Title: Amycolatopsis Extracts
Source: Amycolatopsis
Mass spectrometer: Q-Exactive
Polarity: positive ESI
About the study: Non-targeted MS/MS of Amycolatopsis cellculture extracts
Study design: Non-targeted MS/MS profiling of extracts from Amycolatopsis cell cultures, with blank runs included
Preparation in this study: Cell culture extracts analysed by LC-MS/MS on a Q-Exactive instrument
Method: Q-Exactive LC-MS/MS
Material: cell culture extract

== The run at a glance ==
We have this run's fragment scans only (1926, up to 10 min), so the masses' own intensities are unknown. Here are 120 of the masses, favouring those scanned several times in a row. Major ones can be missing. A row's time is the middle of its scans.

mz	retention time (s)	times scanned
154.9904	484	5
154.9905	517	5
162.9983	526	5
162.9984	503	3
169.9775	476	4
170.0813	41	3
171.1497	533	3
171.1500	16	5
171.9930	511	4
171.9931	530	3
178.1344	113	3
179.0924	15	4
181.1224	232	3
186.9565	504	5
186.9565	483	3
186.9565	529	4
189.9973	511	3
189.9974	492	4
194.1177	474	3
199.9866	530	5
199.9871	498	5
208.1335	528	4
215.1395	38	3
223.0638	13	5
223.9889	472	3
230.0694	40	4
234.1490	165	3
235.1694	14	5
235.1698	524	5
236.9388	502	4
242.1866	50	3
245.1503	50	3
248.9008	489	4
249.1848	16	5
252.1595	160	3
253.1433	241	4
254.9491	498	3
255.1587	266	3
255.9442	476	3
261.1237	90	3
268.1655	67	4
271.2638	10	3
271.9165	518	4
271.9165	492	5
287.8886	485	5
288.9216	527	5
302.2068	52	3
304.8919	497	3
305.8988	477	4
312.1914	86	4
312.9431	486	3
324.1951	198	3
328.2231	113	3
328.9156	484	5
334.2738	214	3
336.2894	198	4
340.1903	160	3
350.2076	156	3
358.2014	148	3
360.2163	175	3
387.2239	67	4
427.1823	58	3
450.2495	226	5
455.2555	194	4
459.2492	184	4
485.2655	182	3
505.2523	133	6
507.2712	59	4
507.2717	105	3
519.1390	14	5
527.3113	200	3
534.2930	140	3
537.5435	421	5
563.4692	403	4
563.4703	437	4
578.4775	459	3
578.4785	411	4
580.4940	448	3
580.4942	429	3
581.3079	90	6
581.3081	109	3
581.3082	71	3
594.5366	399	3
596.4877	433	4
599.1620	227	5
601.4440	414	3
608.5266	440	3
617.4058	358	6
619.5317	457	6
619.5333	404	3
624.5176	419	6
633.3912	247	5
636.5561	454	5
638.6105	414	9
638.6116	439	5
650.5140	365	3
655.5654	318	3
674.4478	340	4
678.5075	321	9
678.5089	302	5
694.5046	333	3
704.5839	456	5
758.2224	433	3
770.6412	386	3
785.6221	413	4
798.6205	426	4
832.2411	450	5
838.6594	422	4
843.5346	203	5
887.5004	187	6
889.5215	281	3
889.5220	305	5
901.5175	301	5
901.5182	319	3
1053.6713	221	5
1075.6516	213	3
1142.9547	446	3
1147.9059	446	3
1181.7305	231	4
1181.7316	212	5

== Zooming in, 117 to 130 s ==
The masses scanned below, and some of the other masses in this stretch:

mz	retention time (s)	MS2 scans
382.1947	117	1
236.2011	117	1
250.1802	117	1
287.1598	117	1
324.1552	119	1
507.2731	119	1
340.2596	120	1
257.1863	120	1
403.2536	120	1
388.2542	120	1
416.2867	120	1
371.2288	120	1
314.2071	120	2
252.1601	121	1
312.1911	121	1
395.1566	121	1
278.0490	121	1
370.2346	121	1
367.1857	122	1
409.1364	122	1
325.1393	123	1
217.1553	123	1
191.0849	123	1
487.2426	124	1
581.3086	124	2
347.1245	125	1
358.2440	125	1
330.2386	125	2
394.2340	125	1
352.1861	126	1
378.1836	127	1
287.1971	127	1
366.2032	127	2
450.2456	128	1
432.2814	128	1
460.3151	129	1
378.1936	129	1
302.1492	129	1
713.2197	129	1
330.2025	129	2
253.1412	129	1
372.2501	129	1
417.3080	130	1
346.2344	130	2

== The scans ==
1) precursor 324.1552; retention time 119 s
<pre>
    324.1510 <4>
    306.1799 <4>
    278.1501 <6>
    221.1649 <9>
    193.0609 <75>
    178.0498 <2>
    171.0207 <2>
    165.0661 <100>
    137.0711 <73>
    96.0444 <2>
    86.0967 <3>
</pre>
Likely formula C15H21N3O5 ([M+H]+, ion C15H22N3O5+). Estimated probability 0.80. Likely class: Carboxylic acids and derivatives.
Peaks:
  278.1501: C14H20N3O3+ loss of CH2O2
  221.1649: C13H21N2O+ loss of C2HNO4
  193.0609: C9H9N2O3+ loss of C6H13NO2
  165.0661: C8H9N2O2+ loss of C7H13NO3
  137.0711: C7H9N2O+ loss of C8H13NO4

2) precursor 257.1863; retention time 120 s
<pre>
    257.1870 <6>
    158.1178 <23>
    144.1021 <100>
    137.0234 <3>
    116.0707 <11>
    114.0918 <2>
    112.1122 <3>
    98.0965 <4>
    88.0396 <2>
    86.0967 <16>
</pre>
Likely formula C13H24N2O3 ([M+H]+, ion C13H25N2O3+). Estimated probability 0.87. Likely class: Carboxylic acids and derivatives.
Peaks:
  257.1870: precursor
  158.1178: C8H16NO2+ loss of C5H9NO
  144.1021: C7H14NO2+ loss of C6H11NO
  116.0707: C5H10NO2+ loss of C8H15NO
  98.0965: C6H12N+ loss of C7H13NO3
  86.0967: C5H12N+ loss of C8H13NO3

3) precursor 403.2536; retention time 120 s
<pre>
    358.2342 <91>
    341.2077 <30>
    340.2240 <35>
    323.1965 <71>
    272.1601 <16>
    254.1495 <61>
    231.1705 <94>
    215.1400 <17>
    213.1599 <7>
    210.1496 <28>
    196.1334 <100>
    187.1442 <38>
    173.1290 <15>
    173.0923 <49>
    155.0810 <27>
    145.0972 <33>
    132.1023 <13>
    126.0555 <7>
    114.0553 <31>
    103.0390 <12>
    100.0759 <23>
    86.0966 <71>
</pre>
Ion formula probably C18H35N4O6+. This scan alone may not settle the call. Estimated probability 0.63.
Peaks:
  358.2342: C17H32N3O5+ loss of CH3NO
  341.2077: C17H29N2O5+ loss of CH6N2O
  340.2240: C17H30N3O4+ loss of CH5NO2
  323.1965: C17H27N2O4+
  272.1601: C12H22N3O4+ loss of C6H13NO2
  254.1495: C12H20N3O3+ loss of C6H15NO3
  231.1705: C11H23N2O3+ loss of C7H12N2O3
  215.1400: C10H19N2O3+ loss of C8H16N2O3
  213.1599: C11H21N2O2+ loss of C7H14N2O4
  210.1496: C12H20NO2+ loss of C6H15N3O4
  196.1334: C11H18NO2+
  187.1442: C9H19N2O2+
  173.1290: C8H17N2O2+
  173.0923: C7H13N2O3+
  155.0810: C7H11N2O2+
  145.0972: C6H13N2O2+
  132.1023: C6H14NO2+
  126.0555: C6H8NO2+
  114.0553: C5H8NO2+
  103.0390: C4H7O3+
  100.0759: C5H10NO+
  86.0966: C5H12N+

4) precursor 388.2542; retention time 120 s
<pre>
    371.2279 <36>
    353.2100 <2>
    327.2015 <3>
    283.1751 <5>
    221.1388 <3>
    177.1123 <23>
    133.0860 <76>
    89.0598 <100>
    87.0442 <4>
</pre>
[M+NH4]+ of C16H34O9: Octaethylene glycol, OCCOCCOCCOCCOCCOCCOCCOCCO. Estimated probability 0.92. Likely class: Organooxygen compounds.
Peaks:
  371.2279: C16H35O9+ loss of NH3
  283.1751: C12H27O7+ loss of C4H11NO2
  177.1123: C8H17O4+
  133.0860: C6H13O3+
  89.0598: C4H9O2+
Structure candidates for C16H34O9 [M+NH4]+, most likely first:
  Octaethylene glycol, OCCOCCOCCOCCOCCOCCOCCOCCO, p=0.92
  something else, p=0.08

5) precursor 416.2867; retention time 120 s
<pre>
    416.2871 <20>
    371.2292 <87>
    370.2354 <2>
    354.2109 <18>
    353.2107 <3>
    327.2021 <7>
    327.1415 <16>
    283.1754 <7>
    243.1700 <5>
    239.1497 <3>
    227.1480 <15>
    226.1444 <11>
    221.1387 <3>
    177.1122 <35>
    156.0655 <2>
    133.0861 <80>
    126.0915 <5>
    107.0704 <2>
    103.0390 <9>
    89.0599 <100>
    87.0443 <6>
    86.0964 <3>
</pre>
Likely formula C18H38O9 ([M+NH4]+, ion C18H42NO9+). Estimated probability 0.81.
Peaks:
  416.2871: precursor
  371.2292: C16H35O9+ loss of C2H7N
  354.2109: C15H32NO8+
  327.2021: C14H31O8+ loss of C4H11NO
  283.1754: C12H27O7+ loss of C6H15NO2
  226.1444: C12H20NO3+
  177.1122: C8H17O4+
  133.0861: C6H13O3+
  103.0390: C4H7O3+
  89.0599: C4H9O2+
  87.0443: C4H7O2+
Structure candidates for C18H38O9 [M+NH4]+, most likely first:
  3,6,9,12,15,18,21,24-octaoxahexacosan-1-ol, CCOCCOCCOCCOCCOCCOCCOCCOCCO, p=0.41
  something else, p=0.59

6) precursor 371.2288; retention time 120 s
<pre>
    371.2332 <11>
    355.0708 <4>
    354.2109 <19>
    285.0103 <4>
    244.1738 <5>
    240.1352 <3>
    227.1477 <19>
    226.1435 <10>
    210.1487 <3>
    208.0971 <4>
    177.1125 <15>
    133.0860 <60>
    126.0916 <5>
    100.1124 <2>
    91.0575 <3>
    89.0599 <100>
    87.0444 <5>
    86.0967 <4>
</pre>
Appears at about the same time as scan 4, and the two masses fit one molecule, C16H34O9, as [M+NH4]+ there and [M+H]+ here. That would make the ion C16H35O9+.
Peaks:
  177.1125: C8H17O4+ loss of C8H18O5
  133.0860: C6H13O3+
  89.0599: C4H9O2+
  87.0444: C4H7O2+

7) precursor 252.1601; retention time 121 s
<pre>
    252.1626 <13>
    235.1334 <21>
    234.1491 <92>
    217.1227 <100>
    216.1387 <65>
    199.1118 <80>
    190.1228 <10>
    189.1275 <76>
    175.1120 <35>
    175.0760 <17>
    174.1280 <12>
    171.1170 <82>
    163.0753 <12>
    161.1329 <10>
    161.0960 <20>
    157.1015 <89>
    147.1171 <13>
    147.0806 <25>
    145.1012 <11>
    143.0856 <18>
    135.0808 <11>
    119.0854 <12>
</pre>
Likely formula C14H21NO3 ([M+H]+, ion C14H22NO3+). Estimated probability 0.84.
Peaks:
  252.1626: precursor
  235.1334: C14H19O3+ loss of NH3
  234.1491: C14H20NO2+ loss of H2O
  217.1227: C14H17O2+ loss of H2O + NH3
  216.1387: C14H18NO+ loss of 2 H2O
  199.1118: C14H15O+ loss of 2 H2O + NH3
  190.1228: C12H16NO+ loss of C2H6O2
  189.1275: C13H17O+ loss of CH5NO2
  175.1120: C12H15O+ loss of C2H7NO2
  175.0760: C11H11O2+
  174.1280: C12H16N+ loss of C2H6O3
  171.1170: C13H15+
  163.0753: C10H11O2+ loss of C4H11NO
  161.1329: C12H17+ loss of C2H5NO3
  161.0960: C11H13O+ loss of C3H9NO2
  157.1015: C12H13+
  147.1171: C11H15+ loss of C3H7NO3
  147.0806: C10H11O+ loss of C4H11NO2
  145.1012: C11H13+ loss of C3H9NO3
  143.0856: C11H11+
  135.0808: C9H11O+ loss of C5H11NO2
  119.0854: C9H11+ loss of C5H11NO3

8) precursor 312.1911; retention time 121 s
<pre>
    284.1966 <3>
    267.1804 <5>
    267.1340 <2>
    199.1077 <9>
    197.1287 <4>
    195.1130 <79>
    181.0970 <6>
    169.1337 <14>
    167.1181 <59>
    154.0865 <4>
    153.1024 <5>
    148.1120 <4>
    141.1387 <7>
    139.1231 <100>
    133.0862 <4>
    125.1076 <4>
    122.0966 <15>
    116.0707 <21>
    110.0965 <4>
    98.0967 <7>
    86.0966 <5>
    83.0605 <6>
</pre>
Ion formula probably C15H26N3O4+. Another ion of the same compound would help confirm this. Estimated probability 0.74.
Peaks:
  199.1077: C9H15N2O3+ loss of C6H11NO
  197.1287: C10H17N2O2+ loss of C5H9NO2
  195.1130: C10H15N2O2+ loss of C5H11NO2
  181.0970: C9H13N2O2+ loss of C6H13NO2
  169.1337: C9H17N2O+ loss of C6H9NO3
  167.1181: C9H15N2O+ loss of C6H11NO3
  153.1024: C8H13N2O+ loss of C7H13NO3
  141.1387: C8H17N2+ loss of C7H9NO4
  139.1231: C8H15N2+ loss of C7H11NO4
  122.0966: C8H12N+ loss of C7H14N2O4
  116.0707: C5H10NO2+ loss of C10H16N2O2
  98.0967: C6H12N+
  86.0966: C5H12N+
  83.0605: C4H7N2+

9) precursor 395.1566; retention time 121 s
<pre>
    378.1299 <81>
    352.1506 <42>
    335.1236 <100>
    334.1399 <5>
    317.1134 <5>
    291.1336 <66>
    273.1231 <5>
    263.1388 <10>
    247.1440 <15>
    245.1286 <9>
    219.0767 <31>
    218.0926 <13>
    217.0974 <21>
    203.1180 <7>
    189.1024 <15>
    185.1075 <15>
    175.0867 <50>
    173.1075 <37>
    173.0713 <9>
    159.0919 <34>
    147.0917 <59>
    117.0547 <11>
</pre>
Ion formula C17H23N4O7+; adduct and structure open. Estimated probability 0.93.
Peaks:
  378.1299: C17H20N3O7+ loss of NH3
  352.1506: C16H22N3O6+ loss of HNCO
  335.1236: C16H19N2O6+ loss of CH4N2O
  334.1399: C16H20N3O5+ loss of CH3NO2
  317.1134: C16H17N2O5+ loss of CH6N2O2
  291.1336: C15H19N2O4+ loss of C2H4N2O3
  273.1231: C15H17N2O3+ loss of C2H6N2O4
  263.1388: C14H19N2O3+ loss of C3H4N2O4
  247.1440: C14H19N2O2+ loss of C3H4N2O5
  245.1286: C14H17N2O2+ loss of C3H6N2O5
  219.0767: C11H11N2O3+ loss of C6H12N2O4
  218.0926: C11H12N3O2+ loss of C6H11NO5
  217.0974: C12H13N2O2+ loss of C5H10N2O5
  203.1180: C12H15N2O+ loss of C5H8N2O6
  189.1024: C11H13N2O+
  185.1075: C12H13N2+
  175.0867: C10H11N2O+
  173.1075: C11H13N2+
  173.0713: C10H9N2O+
  159.0919: C10H11N2+
  147.0917: C9H11N2+
  117.0547: C5H9O3+

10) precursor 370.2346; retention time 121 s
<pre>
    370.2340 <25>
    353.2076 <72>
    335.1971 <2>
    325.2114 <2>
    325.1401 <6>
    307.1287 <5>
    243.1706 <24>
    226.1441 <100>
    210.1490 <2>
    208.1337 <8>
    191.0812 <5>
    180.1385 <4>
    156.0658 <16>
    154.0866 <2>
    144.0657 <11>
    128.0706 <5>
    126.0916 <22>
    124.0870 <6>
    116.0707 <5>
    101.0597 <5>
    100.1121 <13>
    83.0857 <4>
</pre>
Ion formula C18H32N3O5+; adduct and structure open. Estimated probability 0.91.
Peaks:
  370.2340: precursor
  353.2076: C18H29N2O5+ loss of NH3
  243.1706: C12H23N2O3+ loss of C6H9NO2
  226.1441: C12H20NO3+ loss of C6H12N2O2
  208.1337: C12H18NO2+ loss of C6H14N2O3
  191.0812: C10H11N2O2+
  180.1385: C11H18NO+ loss of C7H14N2O4
  156.0658: C7H10NO3+
  144.0657: C6H10NO3+
  128.0706: C6H10NO2+
  126.0916: C7H12NO+
  124.0870: C6H10N3+
  116.0707: C5H10NO2+
  101.0597: C5H9O2+
  100.1121: C6H14N+
  83.0857: C6H11+

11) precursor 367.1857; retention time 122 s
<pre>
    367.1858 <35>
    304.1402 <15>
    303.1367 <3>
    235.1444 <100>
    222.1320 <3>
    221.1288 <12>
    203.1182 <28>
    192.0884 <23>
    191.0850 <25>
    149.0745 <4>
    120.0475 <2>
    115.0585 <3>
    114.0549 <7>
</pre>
Ion formula probably C18H27N2O6+. This scan alone may not settle the call. Estimated probability 0.84.
Peaks:
  367.1858: precursor
  235.1444: C13H19N2O2+ loss of C5H8O4
  221.1288: C12H17N2O2+ loss of C6H10O4
  203.1182: C12H15N2O+ loss of C6H12O5
  191.0850: C15H11+
  114.0549: C5H8NO2+
Structure candidates for C18H26N2O6 [M+H]+, most likely first:
  CCCCCCC#Cc1c(C)n(C2OC(CO)C(O)C2O)c(=O)[nH]c1=O, p=0.19
  something else, p=0.81

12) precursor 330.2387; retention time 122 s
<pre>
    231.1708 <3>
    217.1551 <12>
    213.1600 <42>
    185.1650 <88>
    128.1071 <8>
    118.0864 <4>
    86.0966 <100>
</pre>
[M+H]+ of C16H31N3O4; a weak lead is Ile-Val-Val, CCC(C)C(N)C(=O)NC(C(=O)NC(C(=O)O)C(C)C)C(C)C or something close to it. Estimated probability 0.52. Likely class: Polypeptides.
Peaks:
  217.1551: C10H21N2O3+ loss of C6H11NO
  213.1600: C11H21N2O2+ loss of C5H11NO2
  185.1650: C10H21N2O+ loss of C6H11NO3
  128.1071: C7H14NO+
  118.0864: C5H12NO2+
  86.0966: C5H12N+
Structure candidates for C16H31N3O4 [M+H]+, most likely first:
  Ile-Val-Val, CCC(C)C(N)C(=O)NC(C(=O)NC(C(=O)O)C(C)C)C(C)C, p=0.22
  Leu-Val-Val, CC(C)CC(N)C(=O)NC(C(=O)NC(C(=O)O)C(C)C)C(C)C, p=0.19
  Val-Leu-Val, CC(C)CC(NC(=O)C(N)C(C)C)C(=O)NC(C(=O)O)C(C)C, p=0.03
  something else, p=0.56

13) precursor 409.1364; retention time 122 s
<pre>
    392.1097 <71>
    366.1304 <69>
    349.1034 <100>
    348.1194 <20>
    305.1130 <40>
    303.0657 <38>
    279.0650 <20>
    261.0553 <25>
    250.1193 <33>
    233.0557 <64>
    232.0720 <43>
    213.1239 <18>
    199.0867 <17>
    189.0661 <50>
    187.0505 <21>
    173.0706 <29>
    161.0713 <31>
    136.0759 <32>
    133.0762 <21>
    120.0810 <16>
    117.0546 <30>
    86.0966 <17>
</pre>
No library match. Formula candidates: C17H21N4O8+, score 0.73; C20H22N2NaO6+, score 0.23. The first would be C17H20N4O8 as [M+H]+. Assuming C17H21N4O8+: fragments: 392.1097 C17H18N3O8+, 366.1304 C16H20N3O7+, 349.1034 C16H17N2O7+, 348.1194 C16H18N3O6+, 305.1130 C15H17N2O5+, 250.1193 C12H16N3O3+, 233.0557 C11H9N2O4+, 232.0720 C11H10N3O3+, 213.1239 C10H17N2O3+, 199.0867 C12H11N2O+, 189.0661 C10H9N2O2+, 187.0505 C10H7N2O2+, 173.0706 C10H9N2O+, 161.0713 C9H9N2O+, 136.0759 C8H10NO+, 133.0762 C8H9N2+, 120.0810 C8H10N+, 117.0546 C5H9O3+, 86.0966 C5H12N+. Precursor loses NH3 to 392.1097, HNCO to 366.1304.

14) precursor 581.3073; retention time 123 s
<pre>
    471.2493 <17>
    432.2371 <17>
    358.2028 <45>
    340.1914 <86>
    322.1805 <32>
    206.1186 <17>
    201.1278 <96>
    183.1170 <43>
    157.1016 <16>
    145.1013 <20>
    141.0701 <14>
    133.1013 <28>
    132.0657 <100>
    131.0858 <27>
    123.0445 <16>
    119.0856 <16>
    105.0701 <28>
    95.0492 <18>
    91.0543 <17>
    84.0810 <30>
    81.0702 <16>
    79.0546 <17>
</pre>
Likely formula C29H44N2O10 ([M+H]+, ion C29H45N2O10+). Estimated probability 0.82.
Peaks:
  471.2493: C26H35N2O6+
  432.2371: C24H34NO6+ loss of C5H11NO4
  358.2028: C21H28NO4+
  340.1914: C21H26NO3+
  206.1186: C12H16NO2+
  201.1278: C14H17O+
  183.1170: C14H15+
  157.1016: C12H13+
  145.1013: C11H13+
  141.0701: C11H9+
  133.1013: C10H13+
  132.0657: C5H10NO3+
  131.0858: C10H11+
  123.0445: C7H7O2+
  119.0856: C9H11+
  105.0701: C8H9+
  95.0492: C6H7O+
  91.0543: C7H7+
  84.0810: C5H10N+
  81.0702: C6H9+
  79.0546: C6H7+

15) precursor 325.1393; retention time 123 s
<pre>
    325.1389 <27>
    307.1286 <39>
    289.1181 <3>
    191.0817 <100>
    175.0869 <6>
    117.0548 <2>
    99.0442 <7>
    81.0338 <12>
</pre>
Likely Quinoxalinedione + 2Methyl +, Cc1cc2[nH]c(=O)c(=O)n(CC(O)C(O)C(O)CO)c2cc1C (C15H20N2O6, [M+H]+). Estimated probability 0.84. Likely class: Diazanaphthalenes.
Peaks:
  325.1389: precursor
  307.1286: C15H19N2O5+ loss of H2O
  191.0817: C10H11N2O2+ loss of C5H10O4
  175.0869: C10H11N2O+ loss of C5H10O5
  99.0442: C5H7O2+
  81.0338: C5H5O+
Structure candidates for C15H20N2O6 [M+H]+, most likely first:
  Quinoxalinedione + 2Methyl +, Cc1cc2[nH]c(=O)c(=O)n(CC(O)C(O)C(O)CO)c2cc1C, p=0.84
  something else, p=0.16

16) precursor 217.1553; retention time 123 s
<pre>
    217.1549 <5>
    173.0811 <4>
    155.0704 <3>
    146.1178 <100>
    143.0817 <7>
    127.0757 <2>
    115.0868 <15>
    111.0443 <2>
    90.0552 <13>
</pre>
Likely formula C10H20N2O3 ([M+H]+, ion C10H21N2O3+). Estimated probability 0.99. Likely class: Carboxylic acids and derivatives.
Peaks:
  217.1549: precursor
  146.1178: C7H16NO2+ loss of C3H5NO
  143.0817: C6H11N2O2+ loss of C4H10O
  115.0868: C5H11N2O+ loss of C5H10O2
  90.0552: C3H8NO2+ loss of C7H13NO
Structure candidates for C10H20N2O3 [M+H]+, most likely first:
  CCCCOC(=O)C(C)NC(=O)C(C)N (in silico), p=0.14
  CC(C)COC(=O)C(C)NC(=O)C(C)N, p=0.10
  something else, p=0.76

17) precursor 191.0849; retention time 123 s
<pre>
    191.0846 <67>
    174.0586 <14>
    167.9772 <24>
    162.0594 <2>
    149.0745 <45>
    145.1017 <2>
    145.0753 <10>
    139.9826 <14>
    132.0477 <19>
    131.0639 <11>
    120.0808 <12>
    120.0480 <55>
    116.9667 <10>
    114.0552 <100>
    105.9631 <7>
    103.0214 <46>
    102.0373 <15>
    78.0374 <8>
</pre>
Likely formula C7H14N2O2S ([M+H]+, ion C7H15N2O2S+). Estimated probability 0.88. Likely class: Carboxylic acids and derivatives.
Peaks:
  191.0846: precursor
  174.0586: C7H12NO2S+ loss of NH3
  149.0745: C5H13N2OS+ loss of C2H2O
  132.0477: C5H10NOS+ loss of C2H5NO
  131.0639: C5H11N2S+ loss of C2H4O2
  120.0480: C4H10NOS+ loss of C3H5NO
  114.0552: C5H8NO2+ loss of C2H7NS
  103.0214: C4H7OS+ loss of C3H8N2O
  102.0373: C4H8NS+ loss of C3H7NO2
  78.0374: C2H8NS+ loss of C5H7NO2
Structure candidates for C7H14N2O2S [M+H]+, most likely first:
  S-[2-(3-aminopropanoylamino)ethyl] ethanethioate, CC(=O)SCCNC(=O)CCN, p=0.38
  CC(=O)NCCC(=O)SCCN (in silico), p=0.04
  something else, p=0.58

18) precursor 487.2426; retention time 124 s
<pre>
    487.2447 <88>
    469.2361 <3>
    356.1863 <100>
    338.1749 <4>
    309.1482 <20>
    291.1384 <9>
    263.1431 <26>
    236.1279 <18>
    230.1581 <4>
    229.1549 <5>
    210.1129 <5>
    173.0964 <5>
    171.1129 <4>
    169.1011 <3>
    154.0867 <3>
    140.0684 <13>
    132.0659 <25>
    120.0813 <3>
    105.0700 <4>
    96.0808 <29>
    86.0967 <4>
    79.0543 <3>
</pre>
Ion formula probably C26H35N2O7+. Another ion of the same compound would help confirm this. Estimated probability 0.55.
Peaks:
  487.2447: precursor
  356.1863: C21H26NO4+ loss of C5H9NO3
  309.1482: C20H21O3+ loss of C6H14N2O4
  291.1384: C20H19O2+ loss of C6H16N2O5
  263.1431: C19H19O+
  236.1279: C13H18NO3+
  229.1549: C11H21N2O3+
  210.1129: C11H16NO3+
  173.0964: C12H13O+
  132.0659: C5H10NO3+
  105.0700: C8H9+
  96.0808: C6H10N+
  86.0967: C5H12N+

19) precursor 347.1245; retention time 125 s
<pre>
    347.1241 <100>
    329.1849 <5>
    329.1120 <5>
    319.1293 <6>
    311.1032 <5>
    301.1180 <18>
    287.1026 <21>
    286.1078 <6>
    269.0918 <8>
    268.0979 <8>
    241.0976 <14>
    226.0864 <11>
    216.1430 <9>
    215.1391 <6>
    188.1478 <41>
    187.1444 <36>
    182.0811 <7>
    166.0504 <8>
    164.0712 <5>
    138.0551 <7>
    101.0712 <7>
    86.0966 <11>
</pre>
Ion formula probably C17H19N2O6+. Estimated probability 0.78.
Peaks:
  347.1241: precursor
  329.1120: C17H17N2O5+ loss of H2O
  319.1293: C16H19N2O5+ loss of CO
  311.1032: C17H15N2O4+ loss of 2 H2O
  301.1180: C16H17N2O4+ loss of CH2O2
  287.1026: C15H15N2O4+ loss of C2H4O2
  286.1078: C16H16NO4+ loss of CH3NO2
  269.0918: C15H13N2O3+ loss of C2H6O3
  268.0979: C16H14NO3+ loss of CH5NO3
  241.0976: C14H13N2O2+ loss of C3H6O4
  226.0864: C14H12NO2+ loss of C3H7NO4
  182.0811: C9H12NO3+ loss of C8H7NO3
  166.0504: C8H8NO3+ loss of C9H11NO3
  164.0712: C9H10NO2+ loss of C8H9NO4
  138.0551: C7H8NO2+
  101.0712: C4H9N2O+
  86.0966: C5H12N+

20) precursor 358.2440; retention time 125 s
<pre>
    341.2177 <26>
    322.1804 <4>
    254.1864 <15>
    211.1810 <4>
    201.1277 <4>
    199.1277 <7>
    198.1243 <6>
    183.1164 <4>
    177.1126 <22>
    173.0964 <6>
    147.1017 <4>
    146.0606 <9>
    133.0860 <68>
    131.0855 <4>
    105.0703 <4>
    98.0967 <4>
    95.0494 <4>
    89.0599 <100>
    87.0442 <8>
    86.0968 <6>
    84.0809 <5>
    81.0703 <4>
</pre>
Likely formula C15H32O8 ([M+NH4]+, ion C15H36NO8+). Estimated probability 0.95. Likely class: Organooxygen compounds.
Peaks:
  341.2177: C15H33O8+ loss of NH3
  177.1126: C8H17O4+
  173.0964: C12H13O+
  133.0860: C6H13O3+
  105.0703: C8H9+
  95.0494: C6H7O+
  89.0599: C4H9O2+
  87.0442: C4H7O2+

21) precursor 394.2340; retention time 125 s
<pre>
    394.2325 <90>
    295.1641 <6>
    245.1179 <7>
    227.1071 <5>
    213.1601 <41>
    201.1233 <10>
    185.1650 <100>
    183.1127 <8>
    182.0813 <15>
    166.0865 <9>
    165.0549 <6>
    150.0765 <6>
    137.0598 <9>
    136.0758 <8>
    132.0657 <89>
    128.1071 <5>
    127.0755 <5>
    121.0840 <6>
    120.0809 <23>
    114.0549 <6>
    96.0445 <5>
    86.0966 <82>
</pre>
[M+H]+ of C20H31N3O5; a weak lead is Leu-Val-Tyr, CC(C)CC(N)C(=O)NC(C(=O)NC(Cc1ccc(O)cc1)C(=O)O)C(C)C or something close to it. Estimated probability 0.50. Likely class: Polypeptides.
Peaks:
  394.2325: precursor
  295.1641: C15H23N2O4+ loss of C5H9NO
  245.1179: C15H17O3+ loss of C5H15N3O2
  213.1601: C11H21N2O2+ loss of C9H11NO3
  201.1233: C9H17N2O3+ loss of C11H15NO2
  185.1650: C10H21N2O+
  183.1127: C9H15N2O2+
  182.0813: C9H12NO3+
  166.0865: C9H12NO2+
  165.0549: C9H9O3+
  150.0765: C5H12NO4+
  137.0598: C8H9O2+
  136.0758: C8H10NO+
  132.0657: C5H10NO3+
  128.1071: C7H14NO+
  127.0755: C7H11O2+
  120.0809: C8H10N+
  114.0549: C5H8NO2+
  96.0445: C5H6NO+
  86.0966: C5H12N+

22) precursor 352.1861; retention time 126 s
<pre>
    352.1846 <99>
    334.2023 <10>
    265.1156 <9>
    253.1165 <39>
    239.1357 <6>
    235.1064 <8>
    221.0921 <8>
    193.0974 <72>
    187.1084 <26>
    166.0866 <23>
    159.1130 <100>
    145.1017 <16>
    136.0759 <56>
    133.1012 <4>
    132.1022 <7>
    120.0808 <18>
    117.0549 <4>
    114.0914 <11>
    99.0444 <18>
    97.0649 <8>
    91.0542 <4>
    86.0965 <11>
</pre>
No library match. No confident formula. Fragments with one fitting formula: 145.1017 C11H13+, 132.1022 C6H14NO2+, 120.0808 C8H10N+, 99.0444 C5H7O2+, 86.0965 C5H12N+. Possible markers: 120.0808 (phenylalanine immonium).

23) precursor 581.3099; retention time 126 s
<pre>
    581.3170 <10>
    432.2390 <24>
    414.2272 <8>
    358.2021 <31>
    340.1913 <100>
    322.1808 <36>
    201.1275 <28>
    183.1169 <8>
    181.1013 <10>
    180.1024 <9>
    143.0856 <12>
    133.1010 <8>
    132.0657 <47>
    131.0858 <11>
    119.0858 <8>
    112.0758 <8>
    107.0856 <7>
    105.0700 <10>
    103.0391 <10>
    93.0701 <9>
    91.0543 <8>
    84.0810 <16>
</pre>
Likely formula C29H44N2O10 ([M+H]+, ion C29H45N2O10+). Estimated probability 0.81.
Peaks:
  432.2390: C24H34NO6+ loss of C5H11NO4
  414.2272: C24H32NO5+ loss of C5H13NO5
  358.2021: C21H28NO4+
  340.1913: C21H26NO3+
  201.1275: C14H17O+
  183.1169: C14H15+
  181.1013: C14H13+
  180.1024: C10H14NO2+
  143.0856: C11H11+
  133.1010: C10H13+
  132.0657: C5H10NO3+
  131.0858: C10H11+
  119.0858: C9H11+
  112.0758: C6H10NO+
  107.0856: C8H11+
  105.0700: C8H9+
  103.0391: C4H7O3+
  93.0701: C7H9+
  91.0543: C7H7+
  84.0810: C5H10N+

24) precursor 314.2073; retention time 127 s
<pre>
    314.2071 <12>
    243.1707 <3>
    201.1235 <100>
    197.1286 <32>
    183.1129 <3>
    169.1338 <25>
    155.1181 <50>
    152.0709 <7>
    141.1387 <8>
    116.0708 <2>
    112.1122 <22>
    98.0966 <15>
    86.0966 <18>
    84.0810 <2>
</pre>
Likely formula C15H27N3O4 ([M+H]+, ion C15H28N3O4+). Estimated probability 0.79.
Peaks:
  314.2071: precursor
  201.1235: C9H17N2O3+ loss of C6H11NO
  197.1286: C10H17N2O2+ loss of C5H11NO2
  169.1338: C9H17N2O+ loss of C6H11NO3
  155.1181: C8H15N2O+ loss of C7H13NO3
  152.0709: C8H10NO2+ loss of C7H18N2O2
  141.1387: C8H17N2+ loss of C7H11NO4
  112.1122: C7H14N+
  98.0966: C6H12N+
  86.0966: C5H12N+
Structure candidates for C15H27N3O4 [M+H]+, most likely first:
  CC(C)CC(N)C(=O)N1CCC(C(=O)NC(C)C(=O)O)CC1, p=0.11
  something else, p=0.89

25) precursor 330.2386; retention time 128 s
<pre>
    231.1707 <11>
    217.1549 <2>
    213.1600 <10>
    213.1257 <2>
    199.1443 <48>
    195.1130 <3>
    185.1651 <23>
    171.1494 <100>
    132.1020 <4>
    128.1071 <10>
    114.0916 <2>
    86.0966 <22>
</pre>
Likely formula C16H31N3O4 ([M+H]+, ion C16H32N3O4+). Estimated probability 0.95.
Peaks:
  231.1707: C11H23N2O3+ loss of C5H9NO
  213.1600: C11H21N2O2+ loss of C5H11NO2
  199.1443: C10H19N2O2+ loss of C6H13NO2
  185.1651: C10H21N2O+ loss of C6H11NO3
  171.1494: C9H19N2O+ loss of C7H13NO3
  132.1020: C6H14NO2+ loss of C10H18N2O2
  128.1071: C7H14NO+
  86.0966: C5H12N+
Structure candidates for C16H31N3O4 [M+H]+, most likely first:
  Leu-Val-Val, CC(C)CC(N)C(=O)NC(C(=O)NC(C(=O)O)C(C)C)C(C)C, p=0.08
  Ile-Val-Val, CCC(C)C(N)C(=O)NC(C(=O)NC(C(=O)O)C(C)C)C(C)C, p=0.04
  something else, p=0.88

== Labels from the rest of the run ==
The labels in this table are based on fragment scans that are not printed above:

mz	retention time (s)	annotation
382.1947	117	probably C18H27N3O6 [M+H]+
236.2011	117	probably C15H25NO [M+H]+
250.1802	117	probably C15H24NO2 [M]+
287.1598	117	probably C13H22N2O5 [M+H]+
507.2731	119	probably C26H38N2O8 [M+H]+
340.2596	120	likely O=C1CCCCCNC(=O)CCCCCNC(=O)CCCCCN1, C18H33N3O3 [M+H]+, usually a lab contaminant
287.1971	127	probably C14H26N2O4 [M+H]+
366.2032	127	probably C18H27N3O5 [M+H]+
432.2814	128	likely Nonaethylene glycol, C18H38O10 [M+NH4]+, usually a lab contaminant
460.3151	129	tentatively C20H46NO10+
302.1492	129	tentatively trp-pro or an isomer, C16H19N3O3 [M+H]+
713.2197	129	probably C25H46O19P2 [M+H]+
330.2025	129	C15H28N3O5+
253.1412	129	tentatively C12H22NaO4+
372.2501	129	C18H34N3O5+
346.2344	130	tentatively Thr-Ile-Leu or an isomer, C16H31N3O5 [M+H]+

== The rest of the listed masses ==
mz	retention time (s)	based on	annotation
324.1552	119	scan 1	probably C15H21N3O5 [M+H]+
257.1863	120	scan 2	probably C13H24N2O3 [M+H]+
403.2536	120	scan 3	tentatively C18H35N4O6+
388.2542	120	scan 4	Octaethylene glycol, C16H34O9 [M+NH4]+, usually a lab contaminant
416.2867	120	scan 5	probably C18H38O9 [M+NH4]+
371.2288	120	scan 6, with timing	probably [M+H]+ of the molecule that gives 388.2542 (Octaethylene glycol), usually a lab contaminant
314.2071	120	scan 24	probably C15H27N3O4 [M+H]+
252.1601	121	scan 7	probably C14H21NO3 [M+H]+
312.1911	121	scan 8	tentatively C15H26N3O4+
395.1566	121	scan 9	C17H23N4O7+
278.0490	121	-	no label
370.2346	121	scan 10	C18H32N3O5+
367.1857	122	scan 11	tentatively C18H27N2O6+
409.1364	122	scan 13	no label
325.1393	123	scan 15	likely Quinoxalinedione + 2Methyl +, C15H20N2O6 [M+H]+
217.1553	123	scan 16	probably C10H20N2O3 [M+H]+
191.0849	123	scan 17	probably C7H14N2O2S [M+H]+
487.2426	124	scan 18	tentatively C26H35N2O7+
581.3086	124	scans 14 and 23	probably C29H44N2O10 [M+H]+
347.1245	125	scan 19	tentatively C17H19N2O6+
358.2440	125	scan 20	probably C15H32O8 [M+NH4]+
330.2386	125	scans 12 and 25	tentatively Ile-Val-Val or an isomer, C16H31N3O4 [M+H]+
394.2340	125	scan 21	tentatively Leu-Val-Tyr or an isomer, C20H31N3O5 [M+H]+
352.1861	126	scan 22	no label
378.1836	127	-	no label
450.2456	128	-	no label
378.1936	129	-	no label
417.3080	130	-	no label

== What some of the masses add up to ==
- At 120 s, 2 masses probably come from one molecule, Octaethylene glycol (C16H34O9), usually a lab contaminant: 388.2542 [M+NH4]+ and 371.2288 [M+H]+.